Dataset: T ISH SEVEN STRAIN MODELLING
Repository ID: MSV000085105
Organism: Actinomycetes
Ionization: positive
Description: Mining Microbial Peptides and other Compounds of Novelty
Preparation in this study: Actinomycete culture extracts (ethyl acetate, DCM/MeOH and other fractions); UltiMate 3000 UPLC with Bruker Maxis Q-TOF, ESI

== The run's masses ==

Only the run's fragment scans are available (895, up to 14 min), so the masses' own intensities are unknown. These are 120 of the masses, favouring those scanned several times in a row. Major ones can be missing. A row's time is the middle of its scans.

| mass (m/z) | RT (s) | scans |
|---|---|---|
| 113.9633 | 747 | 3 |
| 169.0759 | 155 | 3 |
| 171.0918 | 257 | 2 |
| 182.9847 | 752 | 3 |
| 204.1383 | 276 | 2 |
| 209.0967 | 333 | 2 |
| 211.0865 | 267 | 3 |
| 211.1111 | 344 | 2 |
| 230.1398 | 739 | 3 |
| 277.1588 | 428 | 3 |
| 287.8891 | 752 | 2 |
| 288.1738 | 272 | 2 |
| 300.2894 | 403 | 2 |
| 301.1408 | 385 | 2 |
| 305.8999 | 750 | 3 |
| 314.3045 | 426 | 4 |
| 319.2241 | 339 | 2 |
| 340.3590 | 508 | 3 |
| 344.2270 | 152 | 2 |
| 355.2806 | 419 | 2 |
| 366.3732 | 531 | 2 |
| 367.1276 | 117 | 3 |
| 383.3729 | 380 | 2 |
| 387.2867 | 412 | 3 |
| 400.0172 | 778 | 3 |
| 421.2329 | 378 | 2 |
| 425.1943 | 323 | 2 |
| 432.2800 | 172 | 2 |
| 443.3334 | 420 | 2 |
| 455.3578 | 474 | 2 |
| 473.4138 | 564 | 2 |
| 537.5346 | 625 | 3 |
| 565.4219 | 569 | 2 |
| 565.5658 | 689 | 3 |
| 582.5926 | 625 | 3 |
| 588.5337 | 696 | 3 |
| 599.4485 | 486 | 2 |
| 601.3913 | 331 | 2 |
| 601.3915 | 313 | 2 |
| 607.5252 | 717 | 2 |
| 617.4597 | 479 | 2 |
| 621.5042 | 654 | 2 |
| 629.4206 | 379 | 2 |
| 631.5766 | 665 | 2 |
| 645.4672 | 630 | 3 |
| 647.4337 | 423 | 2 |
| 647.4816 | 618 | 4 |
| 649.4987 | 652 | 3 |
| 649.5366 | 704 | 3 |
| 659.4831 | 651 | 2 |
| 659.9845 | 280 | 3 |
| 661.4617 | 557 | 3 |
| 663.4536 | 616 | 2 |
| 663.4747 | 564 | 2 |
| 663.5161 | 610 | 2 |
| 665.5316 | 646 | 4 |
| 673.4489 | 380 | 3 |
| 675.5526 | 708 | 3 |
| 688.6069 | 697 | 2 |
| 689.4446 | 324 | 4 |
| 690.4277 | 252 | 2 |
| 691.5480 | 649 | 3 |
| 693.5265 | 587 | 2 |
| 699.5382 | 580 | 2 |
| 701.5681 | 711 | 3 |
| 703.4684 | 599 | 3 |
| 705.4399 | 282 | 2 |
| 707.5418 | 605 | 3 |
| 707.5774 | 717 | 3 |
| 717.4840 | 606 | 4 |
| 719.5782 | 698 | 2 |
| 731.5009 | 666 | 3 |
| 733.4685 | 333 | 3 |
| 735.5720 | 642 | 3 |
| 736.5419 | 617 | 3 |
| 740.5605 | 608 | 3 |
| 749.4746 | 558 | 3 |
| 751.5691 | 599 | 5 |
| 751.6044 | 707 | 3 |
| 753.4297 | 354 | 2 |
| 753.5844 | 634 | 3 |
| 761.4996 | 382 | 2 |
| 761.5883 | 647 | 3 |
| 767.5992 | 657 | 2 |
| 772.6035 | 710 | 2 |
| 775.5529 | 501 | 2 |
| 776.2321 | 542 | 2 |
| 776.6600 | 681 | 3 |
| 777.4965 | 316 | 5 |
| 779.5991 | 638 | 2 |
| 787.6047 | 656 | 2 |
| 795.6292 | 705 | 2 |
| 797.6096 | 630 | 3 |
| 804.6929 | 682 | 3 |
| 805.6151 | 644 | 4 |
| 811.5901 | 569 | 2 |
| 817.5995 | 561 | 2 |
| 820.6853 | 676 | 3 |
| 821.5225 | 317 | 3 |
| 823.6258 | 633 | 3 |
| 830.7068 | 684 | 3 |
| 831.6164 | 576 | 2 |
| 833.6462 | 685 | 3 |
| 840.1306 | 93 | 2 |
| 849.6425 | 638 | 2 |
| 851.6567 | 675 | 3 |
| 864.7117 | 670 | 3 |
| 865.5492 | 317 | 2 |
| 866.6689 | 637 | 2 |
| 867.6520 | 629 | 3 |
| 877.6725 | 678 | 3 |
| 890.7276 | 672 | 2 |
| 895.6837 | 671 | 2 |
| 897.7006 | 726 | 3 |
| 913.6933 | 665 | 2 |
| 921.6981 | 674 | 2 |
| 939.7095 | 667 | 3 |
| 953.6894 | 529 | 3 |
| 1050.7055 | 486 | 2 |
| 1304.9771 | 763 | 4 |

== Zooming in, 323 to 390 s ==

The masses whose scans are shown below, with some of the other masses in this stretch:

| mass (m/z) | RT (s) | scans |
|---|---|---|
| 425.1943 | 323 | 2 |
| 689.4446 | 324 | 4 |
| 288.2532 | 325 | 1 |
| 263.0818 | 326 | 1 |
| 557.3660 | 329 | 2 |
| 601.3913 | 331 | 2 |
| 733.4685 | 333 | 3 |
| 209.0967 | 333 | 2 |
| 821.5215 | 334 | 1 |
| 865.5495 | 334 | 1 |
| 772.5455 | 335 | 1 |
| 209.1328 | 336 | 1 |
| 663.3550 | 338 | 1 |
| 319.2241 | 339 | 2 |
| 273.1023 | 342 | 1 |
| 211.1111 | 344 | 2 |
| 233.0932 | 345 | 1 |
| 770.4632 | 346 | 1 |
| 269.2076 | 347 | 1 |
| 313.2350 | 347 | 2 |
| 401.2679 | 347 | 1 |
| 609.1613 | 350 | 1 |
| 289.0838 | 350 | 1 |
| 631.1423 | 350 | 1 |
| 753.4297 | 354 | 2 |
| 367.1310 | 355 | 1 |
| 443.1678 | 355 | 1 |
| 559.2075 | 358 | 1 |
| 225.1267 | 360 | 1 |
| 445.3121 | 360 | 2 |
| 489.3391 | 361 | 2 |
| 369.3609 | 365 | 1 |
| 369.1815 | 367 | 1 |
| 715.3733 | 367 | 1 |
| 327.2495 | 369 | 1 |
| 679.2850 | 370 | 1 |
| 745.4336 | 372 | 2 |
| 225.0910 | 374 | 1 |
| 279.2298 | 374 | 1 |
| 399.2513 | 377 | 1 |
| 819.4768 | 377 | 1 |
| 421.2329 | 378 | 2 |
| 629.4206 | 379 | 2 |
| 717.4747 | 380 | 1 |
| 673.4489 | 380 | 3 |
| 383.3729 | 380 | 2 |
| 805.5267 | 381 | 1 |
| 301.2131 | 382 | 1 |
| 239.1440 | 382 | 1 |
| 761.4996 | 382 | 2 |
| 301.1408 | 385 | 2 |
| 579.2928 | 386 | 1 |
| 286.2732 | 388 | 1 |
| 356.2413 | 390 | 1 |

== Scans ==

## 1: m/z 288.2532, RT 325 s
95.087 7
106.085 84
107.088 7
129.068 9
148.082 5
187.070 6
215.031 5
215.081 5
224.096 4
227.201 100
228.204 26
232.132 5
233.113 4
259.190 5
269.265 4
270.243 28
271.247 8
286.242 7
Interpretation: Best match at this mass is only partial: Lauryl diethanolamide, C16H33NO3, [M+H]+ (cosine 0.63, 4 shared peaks). Formula candidates: C16H34NO3+, score 0.84. Top candidate: [M+H]+ of C16H33NO3. Under C16H34NO3+: fragments: 270.243 C16H32NO2+, 227.201 C14H27O2+, 106.085 C4H12NO2+. Losses from the precursor: H2O to 270.243.

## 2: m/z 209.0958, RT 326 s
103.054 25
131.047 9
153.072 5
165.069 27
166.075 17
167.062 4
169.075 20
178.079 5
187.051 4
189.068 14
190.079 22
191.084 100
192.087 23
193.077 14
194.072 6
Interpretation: Ion C15H13O+, likely [M+H]+ of C15H12O; structure open.
Annotated peaks: 103.054 C8H7+ (loss of C7H6O); 165.069 C13H9+ (loss of C2H4O); 191.084 C15H11+ (loss of H2O)
Candidates for C15H12O [M+H]+, with the chance of each: Dibenzosuberone, O=C1c2ccccc2CCc2ccccc21 0.38; OC1c2ccccc2C=Cc2ccccc21 0.04; not listed 0.58

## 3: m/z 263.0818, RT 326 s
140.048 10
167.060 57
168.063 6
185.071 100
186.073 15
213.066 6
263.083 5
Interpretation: Ion formula C16H11N2O2+; adduct and structure open.

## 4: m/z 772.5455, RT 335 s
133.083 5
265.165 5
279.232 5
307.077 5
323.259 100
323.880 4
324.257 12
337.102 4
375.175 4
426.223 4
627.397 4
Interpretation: Tentative composition C42H79NO9P+.
Annotated peaks: 265.165 C12H25O6+; 279.232 C18H31O2+; 323.259 C20H35O3+; 426.223 C18H37NO8P+; 627.397 C34H60O8P+ (loss of C8H19NO)

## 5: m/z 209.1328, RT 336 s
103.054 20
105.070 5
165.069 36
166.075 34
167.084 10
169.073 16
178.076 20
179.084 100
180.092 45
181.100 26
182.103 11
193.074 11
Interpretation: Ion formula C16H17+; adduct and structure open.
Annotated peaks: 103.054 C8H7+ (loss of C8H10); 105.070 C8H9+ (loss of C8H8); 165.069 C13H9+ (loss of C3H8); 179.084 C14H11+ (loss of C2H6); 181.100 C14H13+ (loss of C2H4)

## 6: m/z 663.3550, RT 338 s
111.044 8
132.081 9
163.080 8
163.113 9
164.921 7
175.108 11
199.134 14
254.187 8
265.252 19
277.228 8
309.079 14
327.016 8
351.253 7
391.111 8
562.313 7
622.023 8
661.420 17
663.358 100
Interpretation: Ion formula C30H56NaO14+; adduct and structure open. This ion alone may not settle the call.

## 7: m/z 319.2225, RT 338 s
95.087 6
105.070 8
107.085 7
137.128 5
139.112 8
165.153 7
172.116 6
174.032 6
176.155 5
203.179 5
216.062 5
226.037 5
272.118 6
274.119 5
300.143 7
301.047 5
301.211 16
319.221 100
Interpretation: Formula candidates: C15H31N2O5+, score 0.59. Top candidate: [M+H]+ of C15H30N2O5. Under C15H31N2O5+: fragment formulas: 301.211 C15H29N2O4+, 139.112 C9H15O+, 107.085 C8H11+, 105.070 C8H9+, 95.087 C7H11+. Losses from the precursor: H2O to 301.211.

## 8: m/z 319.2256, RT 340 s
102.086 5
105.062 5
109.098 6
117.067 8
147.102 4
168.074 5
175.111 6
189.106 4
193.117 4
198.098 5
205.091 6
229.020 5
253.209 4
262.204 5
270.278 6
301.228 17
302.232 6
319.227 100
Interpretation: Tentative composition C20H31O3+.

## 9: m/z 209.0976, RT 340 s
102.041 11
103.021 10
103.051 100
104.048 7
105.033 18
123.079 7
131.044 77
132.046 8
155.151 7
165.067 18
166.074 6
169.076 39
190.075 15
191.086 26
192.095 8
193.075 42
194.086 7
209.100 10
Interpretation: Tentative composition C15H13O+. Some main peaks are unassigned, so the spectrum may be mixed.

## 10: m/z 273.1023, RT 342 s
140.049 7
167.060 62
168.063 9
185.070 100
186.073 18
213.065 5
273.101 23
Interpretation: Tentatively phenyl(9H-pyrido[3,4-b]indol-1-yl)methanone, O=C(c1ccccc1)c1nccc2c1[nH]c1ccccc12 (C18H12N2O, [M+H]+).
Annotated peaks: 140.049 C10H6N+ (loss of C8H7NO); 167.060 C11H7N2+ (loss of C7H6O); 185.070 C11H9N2O+ (loss of C7H4); 273.101 C18H13N2O+ precursor
Candidates for C18H12N2O [M+H]+, with the chance of each: phenyl(9H-pyrido[3,4-b]indol-1-yl)methanone, O=C(c1ccccc1)c1nccc2c1[nH]c1ccccc12 0.68; not listed 0.32

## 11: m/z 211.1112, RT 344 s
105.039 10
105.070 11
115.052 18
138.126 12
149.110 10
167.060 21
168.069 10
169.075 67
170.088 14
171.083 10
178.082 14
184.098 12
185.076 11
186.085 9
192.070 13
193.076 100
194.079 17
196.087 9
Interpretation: By mass alone: 105.070 C8H9+.

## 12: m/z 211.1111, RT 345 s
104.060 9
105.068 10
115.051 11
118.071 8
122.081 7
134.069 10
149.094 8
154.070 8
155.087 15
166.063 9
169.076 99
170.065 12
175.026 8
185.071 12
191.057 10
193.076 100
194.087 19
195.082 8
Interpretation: By mass alone: 122.081 C4H12NO3+.

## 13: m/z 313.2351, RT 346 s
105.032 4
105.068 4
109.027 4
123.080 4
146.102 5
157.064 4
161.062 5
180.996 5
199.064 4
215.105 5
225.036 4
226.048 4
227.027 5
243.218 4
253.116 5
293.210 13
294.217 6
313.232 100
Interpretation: Not annotated.

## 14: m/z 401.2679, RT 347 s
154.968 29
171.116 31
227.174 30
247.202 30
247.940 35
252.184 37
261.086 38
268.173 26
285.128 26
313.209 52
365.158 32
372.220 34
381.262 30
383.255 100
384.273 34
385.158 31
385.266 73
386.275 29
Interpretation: Tentative composition C25H37O4+.

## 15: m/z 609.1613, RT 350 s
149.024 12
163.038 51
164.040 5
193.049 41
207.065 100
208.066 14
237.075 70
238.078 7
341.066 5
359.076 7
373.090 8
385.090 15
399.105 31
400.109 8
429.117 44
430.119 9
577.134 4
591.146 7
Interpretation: Ion C31H29O13+, likely [M+H]+ of C31H28O13; structure open.
Annotated peaks: 149.024 C8H5O3+; 163.038 C9H7O3+; 193.049 C10H9O4+; 207.065 C11H11O4+; 237.075 C12H13O5+; 341.066 C18H13O7+; 359.076 C18H15O8+; 373.090 C19H17O8+; 385.090 C20H17O8+; 399.105 C21H19O8+; 429.117 C22H21O9+ (loss of C9H8O4); 577.134 C30H25O12+ (loss of CH4O); 591.146 C31H27O12+ (loss of H2O)

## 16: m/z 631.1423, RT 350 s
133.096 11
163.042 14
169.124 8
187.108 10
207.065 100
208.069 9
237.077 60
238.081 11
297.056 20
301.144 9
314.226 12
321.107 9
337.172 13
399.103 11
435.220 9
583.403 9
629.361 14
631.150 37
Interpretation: Comes out with scan 15, and together they fit one molecule, C31H28O13, as [M+H]+ there and [M+Na]+ here. So this ion is probably C31H28NaO13+.
Annotated peaks: 187.108 C11H16NaO+; 207.065 C11H11O4+; 237.077 C12H13O5+; 301.144 C18H21O4+; 321.107 C18H18NaO4+

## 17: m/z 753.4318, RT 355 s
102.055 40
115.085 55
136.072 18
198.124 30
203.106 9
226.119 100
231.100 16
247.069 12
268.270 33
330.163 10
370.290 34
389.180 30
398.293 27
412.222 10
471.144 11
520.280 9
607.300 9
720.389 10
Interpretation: By mass alone: 115.085 C5H11N2O+, 102.055 C4H8NO2+.

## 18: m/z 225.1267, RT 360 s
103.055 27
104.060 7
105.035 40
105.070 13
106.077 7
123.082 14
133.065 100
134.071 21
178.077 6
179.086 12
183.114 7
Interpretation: Ion C16H17O+, likely [M+H]+ of C16H16O; structure open.
Annotated peaks: 103.055 C8H7+ (loss of C8H10O); 105.070 C8H9+ (loss of C8H8O); 133.065 C9H9O+ (loss of C7H8); 179.086 C14H11+ (loss of C2H6O)

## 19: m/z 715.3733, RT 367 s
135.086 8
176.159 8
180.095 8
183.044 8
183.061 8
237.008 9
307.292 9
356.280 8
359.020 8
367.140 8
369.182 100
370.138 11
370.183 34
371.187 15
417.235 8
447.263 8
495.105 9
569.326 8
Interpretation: No annotation.

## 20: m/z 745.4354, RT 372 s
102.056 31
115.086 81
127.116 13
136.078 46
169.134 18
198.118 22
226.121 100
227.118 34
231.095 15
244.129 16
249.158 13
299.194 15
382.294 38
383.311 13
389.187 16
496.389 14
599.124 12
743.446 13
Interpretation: By mass alone: 169.134 C9H17N2O+, 115.086 C5H11N2O+.

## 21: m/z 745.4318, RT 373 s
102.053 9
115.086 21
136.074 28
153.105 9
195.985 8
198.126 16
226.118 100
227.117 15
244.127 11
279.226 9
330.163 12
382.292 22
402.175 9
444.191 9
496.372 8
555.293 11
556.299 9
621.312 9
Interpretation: By mass alone: 115.086 C5H11N2O+.

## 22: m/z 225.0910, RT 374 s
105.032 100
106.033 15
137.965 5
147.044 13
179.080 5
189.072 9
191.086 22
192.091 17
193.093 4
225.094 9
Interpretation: Ion C15H13O2+, likely [M+H]+ of C15H12O2; structure open.
Annotated peaks: 105.032 C7H5O+ (loss of C8H8O); 147.044 C9H7O2+ (loss of C6H6)
Candidates for C15H12O2 [M+H]+, with the chance of each: 4-Hydroxychalcone, O=C(C=Cc1ccc(O)cc1)c1ccccc1 0.11; Dibenzoylmethane, O=C(CC(=O)c1ccccc1)c1ccccc1 0.09; not listed 0.80

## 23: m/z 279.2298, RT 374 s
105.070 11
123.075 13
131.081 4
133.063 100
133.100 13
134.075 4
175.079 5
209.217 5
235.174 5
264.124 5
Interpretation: Formula candidates: C18H31O2+, score 0.17. By mass alone: 105.070 C8H9+.

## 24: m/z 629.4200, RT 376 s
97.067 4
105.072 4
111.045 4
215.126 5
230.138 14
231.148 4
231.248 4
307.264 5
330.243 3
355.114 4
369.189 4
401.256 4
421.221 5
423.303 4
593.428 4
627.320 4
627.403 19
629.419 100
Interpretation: No annotation.

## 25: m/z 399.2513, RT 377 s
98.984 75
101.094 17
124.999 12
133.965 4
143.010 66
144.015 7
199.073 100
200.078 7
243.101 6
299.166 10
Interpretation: Likely Tri(butoxyethyl)phosphate, CCCCOCCOP(=O)(OCCOCCCC)OCCOCCCC (C18H39O7P, [M+H]+). Class: Organic phosphoric acids and derivatives.
Annotated peaks: 98.984 H4O4P+; 124.999 C2H6O4P+; 143.010 C2H8O5P+
Candidates for C18H39O7P [M+H]+, with the chance of each: Tri(butoxyethyl)phosphate, CCCCOCCOP(=O)(OCCOCCCC)OCCOCCCC 0.85; not listed 0.15

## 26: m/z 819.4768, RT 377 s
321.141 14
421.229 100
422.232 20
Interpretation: Comes out with scan 25, and together they fit one molecule, C18H39O7P, as [M+H]+ there and [2M+Na]+ here. So this ion is probably C36H78NaO14P2+.

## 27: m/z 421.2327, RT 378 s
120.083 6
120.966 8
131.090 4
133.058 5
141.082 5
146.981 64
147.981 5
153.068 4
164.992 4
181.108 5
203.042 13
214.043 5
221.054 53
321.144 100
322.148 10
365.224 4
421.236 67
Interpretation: Elutes with scan 25, and the two masses fit one molecule, C18H39O7P, as [M+H]+ there and [M+Na]+ here. Tentative: Tri(butoxyethyl)phosphate (C18H39O7P, [M+Na]+), CCCCOCCOP(=O)(OCCOCCCC)OCCOCCCC, or a close isomer. Compound class: Organic acids and derivatives > Organic phosphoric acids and derivatives.
Annotated peaks: 146.981 C2H5NaO4P+; 221.054 C6H15NaO5P+; 321.144 C12H27NaO6P+ (loss of C6H12O); 421.236 C18H39NaO7P+ precursor

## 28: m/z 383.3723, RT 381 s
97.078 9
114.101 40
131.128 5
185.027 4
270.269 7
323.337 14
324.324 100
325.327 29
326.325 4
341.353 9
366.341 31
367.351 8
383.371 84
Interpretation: Ion formula C22H47N4O+; adduct and structure open. A better scan would help confirm this.

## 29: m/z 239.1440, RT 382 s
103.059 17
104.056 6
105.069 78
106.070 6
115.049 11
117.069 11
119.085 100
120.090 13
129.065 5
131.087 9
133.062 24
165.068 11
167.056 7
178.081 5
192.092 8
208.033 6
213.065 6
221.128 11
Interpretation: Ion C17H19O+, likely [M+H]+ of C17H18O; structure open.
Annotated peaks: 105.069 C8H9+ (loss of C9H10O); 117.069 C9H9+ (loss of C8H10O); 119.085 C9H11+ (loss of C8H8O); 165.068 C13H9+ (loss of C4H10O)

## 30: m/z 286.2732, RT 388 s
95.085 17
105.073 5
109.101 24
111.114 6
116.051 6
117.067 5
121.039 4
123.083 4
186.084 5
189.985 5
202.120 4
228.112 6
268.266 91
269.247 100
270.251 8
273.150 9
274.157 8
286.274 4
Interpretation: Ion formula C17H36NO2+; adduct and structure open.
Annotated peaks: 95.085 C7H11+; 109.101 C8H13+; 269.247 C17H33O2+ (loss of NH3); 286.274 C17H36NO2+ precursor

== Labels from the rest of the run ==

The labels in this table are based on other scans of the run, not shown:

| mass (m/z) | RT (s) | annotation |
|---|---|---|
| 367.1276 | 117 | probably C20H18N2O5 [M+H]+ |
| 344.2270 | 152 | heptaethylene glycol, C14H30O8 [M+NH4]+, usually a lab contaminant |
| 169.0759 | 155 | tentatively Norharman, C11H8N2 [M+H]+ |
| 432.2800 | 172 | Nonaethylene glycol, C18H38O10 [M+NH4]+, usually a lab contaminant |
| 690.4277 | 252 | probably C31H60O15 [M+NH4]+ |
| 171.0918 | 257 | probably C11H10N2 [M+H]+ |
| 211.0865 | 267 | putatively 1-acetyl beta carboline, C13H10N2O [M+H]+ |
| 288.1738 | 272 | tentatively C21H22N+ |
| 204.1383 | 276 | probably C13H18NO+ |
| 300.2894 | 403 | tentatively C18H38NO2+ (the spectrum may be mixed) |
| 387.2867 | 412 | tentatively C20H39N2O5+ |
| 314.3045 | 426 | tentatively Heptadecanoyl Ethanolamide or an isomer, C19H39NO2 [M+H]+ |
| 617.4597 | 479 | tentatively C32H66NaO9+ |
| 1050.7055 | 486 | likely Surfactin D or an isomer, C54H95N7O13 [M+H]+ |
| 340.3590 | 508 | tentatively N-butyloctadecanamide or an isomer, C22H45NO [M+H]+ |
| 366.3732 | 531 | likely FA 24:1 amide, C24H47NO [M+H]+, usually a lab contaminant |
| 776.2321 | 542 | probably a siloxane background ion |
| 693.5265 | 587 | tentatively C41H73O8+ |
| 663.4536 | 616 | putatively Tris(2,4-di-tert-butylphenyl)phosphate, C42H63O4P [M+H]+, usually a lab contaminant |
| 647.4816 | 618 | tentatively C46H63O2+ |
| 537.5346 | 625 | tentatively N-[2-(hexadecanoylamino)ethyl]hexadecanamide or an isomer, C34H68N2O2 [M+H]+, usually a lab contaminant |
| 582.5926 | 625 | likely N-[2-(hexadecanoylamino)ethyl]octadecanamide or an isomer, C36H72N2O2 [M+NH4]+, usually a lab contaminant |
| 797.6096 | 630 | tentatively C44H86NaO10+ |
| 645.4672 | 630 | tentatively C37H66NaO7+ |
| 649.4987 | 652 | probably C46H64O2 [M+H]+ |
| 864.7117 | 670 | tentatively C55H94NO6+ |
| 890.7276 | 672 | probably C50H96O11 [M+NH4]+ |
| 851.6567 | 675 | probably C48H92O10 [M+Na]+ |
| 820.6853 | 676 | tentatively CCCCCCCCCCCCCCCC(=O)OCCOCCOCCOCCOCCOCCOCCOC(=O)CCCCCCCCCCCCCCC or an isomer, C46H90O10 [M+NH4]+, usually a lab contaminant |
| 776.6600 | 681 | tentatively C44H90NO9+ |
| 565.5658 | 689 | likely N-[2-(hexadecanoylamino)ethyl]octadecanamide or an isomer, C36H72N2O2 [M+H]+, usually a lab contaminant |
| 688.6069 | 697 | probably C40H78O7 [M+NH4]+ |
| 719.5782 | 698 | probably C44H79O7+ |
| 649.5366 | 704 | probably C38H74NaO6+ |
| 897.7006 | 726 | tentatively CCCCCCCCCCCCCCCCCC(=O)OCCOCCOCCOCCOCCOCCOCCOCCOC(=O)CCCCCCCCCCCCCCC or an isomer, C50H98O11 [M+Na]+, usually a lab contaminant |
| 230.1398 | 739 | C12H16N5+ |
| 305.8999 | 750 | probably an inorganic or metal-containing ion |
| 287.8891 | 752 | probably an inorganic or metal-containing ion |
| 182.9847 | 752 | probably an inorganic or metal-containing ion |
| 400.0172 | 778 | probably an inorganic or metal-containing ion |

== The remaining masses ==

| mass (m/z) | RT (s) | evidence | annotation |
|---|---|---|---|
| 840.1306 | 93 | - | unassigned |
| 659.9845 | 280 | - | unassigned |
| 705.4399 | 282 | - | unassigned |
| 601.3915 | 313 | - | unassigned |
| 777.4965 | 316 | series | likely a PEG-type polymer or detergent, in a series with steps of C2H4O |
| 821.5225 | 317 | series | likely a PEG-type polymer or detergent, in a series with steps of C2H4O |
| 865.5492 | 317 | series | likely a PEG-type polymer or detergent, in a series with steps of C2H4O |
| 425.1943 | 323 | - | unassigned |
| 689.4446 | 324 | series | likely a PEG-type polymer or detergent, in a series with steps of C2H4O |
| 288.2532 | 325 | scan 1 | unassigned |
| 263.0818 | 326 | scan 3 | probably C16H11N2O2+ |
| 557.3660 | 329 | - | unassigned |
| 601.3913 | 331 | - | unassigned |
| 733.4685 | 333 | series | likely a PEG-type polymer or detergent, in a series with steps of C2H4O |
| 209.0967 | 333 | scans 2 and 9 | probably C15H12O [M+H]+ |
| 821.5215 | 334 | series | likely a PEG-type polymer or detergent, in a series with steps of C2H4O |
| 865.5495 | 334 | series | likely a PEG-type polymer or detergent, in a series with steps of C2H4O |
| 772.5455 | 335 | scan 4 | tentatively C42H79NO9P+ |
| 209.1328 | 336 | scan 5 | C16H17+ |
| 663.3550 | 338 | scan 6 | probably C30H56NaO14+ |
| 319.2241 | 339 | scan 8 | tentatively C20H31O3+ |
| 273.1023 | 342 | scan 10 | tentatively phenyl(9H-pyrido[3,4-b]indol-1-yl)methanone, C18H12N2O [M+H]+ |
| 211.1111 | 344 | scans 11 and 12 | unassigned |
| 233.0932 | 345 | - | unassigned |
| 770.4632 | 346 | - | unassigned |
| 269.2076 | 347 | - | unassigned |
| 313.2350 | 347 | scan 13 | unassigned |
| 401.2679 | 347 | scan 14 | tentatively C25H37O4+ |
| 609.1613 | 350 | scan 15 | probably C31H28O13 [M+H]+ |
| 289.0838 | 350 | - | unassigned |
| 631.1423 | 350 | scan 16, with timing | probably [M+Na]+ of the molecule that gives 609.1613 (C31H28O13) |
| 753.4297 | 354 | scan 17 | unassigned |
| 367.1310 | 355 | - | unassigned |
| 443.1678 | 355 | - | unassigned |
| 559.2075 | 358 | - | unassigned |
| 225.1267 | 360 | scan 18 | probably C16H16O [M+H]+ |
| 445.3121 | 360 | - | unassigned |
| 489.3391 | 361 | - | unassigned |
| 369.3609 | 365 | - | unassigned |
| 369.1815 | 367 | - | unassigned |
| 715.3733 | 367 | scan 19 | unassigned |
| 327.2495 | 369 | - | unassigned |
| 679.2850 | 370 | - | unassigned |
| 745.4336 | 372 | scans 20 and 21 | unassigned |
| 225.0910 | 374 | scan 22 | probably C15H12O2 [M+H]+ |
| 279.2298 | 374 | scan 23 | unassigned |
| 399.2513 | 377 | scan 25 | likely Tri(butoxyethyl)phosphate, C18H39O7P [M+H]+, usually a lab contaminant |
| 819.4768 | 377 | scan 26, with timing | probably [2M+Na]+ of the molecule that gives 399.2513 (likely Tri(butoxyethyl)phosphate), usually a lab contaminant |
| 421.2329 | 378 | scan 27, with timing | probably [M+Na]+ of the molecule that gives 399.2513 (likely Tri(butoxyethyl)phosphate), usually a lab contaminant |
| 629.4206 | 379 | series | likely a PEG-type polymer or detergent, in a series with steps of C2H4O |
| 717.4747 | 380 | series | likely a PEG-type polymer or detergent, in a series with steps of C2H4O |
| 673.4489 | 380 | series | likely a PEG-type polymer or detergent, in a series with steps of C2H4O |
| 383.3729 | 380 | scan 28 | probably C22H47N4O+ |
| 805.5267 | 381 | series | likely a PEG-type polymer or detergent, in a series with steps of C2H4O |
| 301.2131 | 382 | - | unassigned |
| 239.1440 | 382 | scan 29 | probably C17H18O [M+H]+ |
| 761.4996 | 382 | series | likely a PEG-type polymer or detergent, in a series with steps of C2H4O |
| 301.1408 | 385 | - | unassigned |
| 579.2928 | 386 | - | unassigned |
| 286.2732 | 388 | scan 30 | C17H36NO2+ |
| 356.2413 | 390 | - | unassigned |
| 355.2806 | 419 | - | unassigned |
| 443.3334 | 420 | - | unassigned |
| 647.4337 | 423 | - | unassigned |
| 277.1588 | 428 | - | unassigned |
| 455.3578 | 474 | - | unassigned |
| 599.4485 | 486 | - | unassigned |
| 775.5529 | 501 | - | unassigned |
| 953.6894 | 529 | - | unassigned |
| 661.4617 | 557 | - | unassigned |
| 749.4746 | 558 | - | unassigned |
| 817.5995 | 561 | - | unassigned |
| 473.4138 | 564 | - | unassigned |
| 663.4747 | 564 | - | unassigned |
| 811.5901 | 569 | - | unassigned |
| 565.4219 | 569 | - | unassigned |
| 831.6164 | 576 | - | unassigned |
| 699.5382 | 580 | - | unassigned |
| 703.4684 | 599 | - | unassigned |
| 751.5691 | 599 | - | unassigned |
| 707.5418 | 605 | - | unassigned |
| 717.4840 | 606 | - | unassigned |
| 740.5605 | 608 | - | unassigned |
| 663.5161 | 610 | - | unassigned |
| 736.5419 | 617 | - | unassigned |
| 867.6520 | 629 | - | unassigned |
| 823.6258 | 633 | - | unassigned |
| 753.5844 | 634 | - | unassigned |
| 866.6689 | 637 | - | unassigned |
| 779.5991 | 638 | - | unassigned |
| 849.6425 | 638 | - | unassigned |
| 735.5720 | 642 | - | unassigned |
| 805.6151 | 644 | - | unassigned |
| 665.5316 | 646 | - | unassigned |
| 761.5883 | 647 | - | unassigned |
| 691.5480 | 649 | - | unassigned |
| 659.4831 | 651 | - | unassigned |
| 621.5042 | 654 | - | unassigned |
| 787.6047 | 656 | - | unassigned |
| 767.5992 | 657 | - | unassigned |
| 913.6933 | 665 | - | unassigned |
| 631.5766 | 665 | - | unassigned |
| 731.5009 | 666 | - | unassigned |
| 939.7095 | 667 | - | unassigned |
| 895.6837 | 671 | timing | probably [M+Na]+ of the molecule that gives 890.7276 (C50H96O11) |
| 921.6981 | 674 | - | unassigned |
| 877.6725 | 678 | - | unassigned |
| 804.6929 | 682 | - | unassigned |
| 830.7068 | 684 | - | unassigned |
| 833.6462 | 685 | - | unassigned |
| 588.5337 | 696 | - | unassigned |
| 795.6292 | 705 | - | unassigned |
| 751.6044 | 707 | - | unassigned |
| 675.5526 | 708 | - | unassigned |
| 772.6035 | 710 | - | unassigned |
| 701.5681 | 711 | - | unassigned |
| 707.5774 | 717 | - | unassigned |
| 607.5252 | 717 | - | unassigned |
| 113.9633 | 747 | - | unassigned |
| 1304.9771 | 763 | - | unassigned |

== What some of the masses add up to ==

- At 350 s, 2 masses probably come from one molecule, C31H28O13: 609.1613 [M+H]+ and 631.1423 [M+Na]+.
- At 377 s, 3 masses probably come from one molecule, likely Tri(butoxyethyl)phosphate (C18H39O7P), usually a lab contaminant: 399.2513 [M+H]+, 421.2329 [M+Na]+ and 819.4768 [2M+Na]+.
- At 672 s, 2 masses probably come from one molecule, C50H96O11: 890.7276 [M+NH4]+ and 895.6837 [M+Na]+.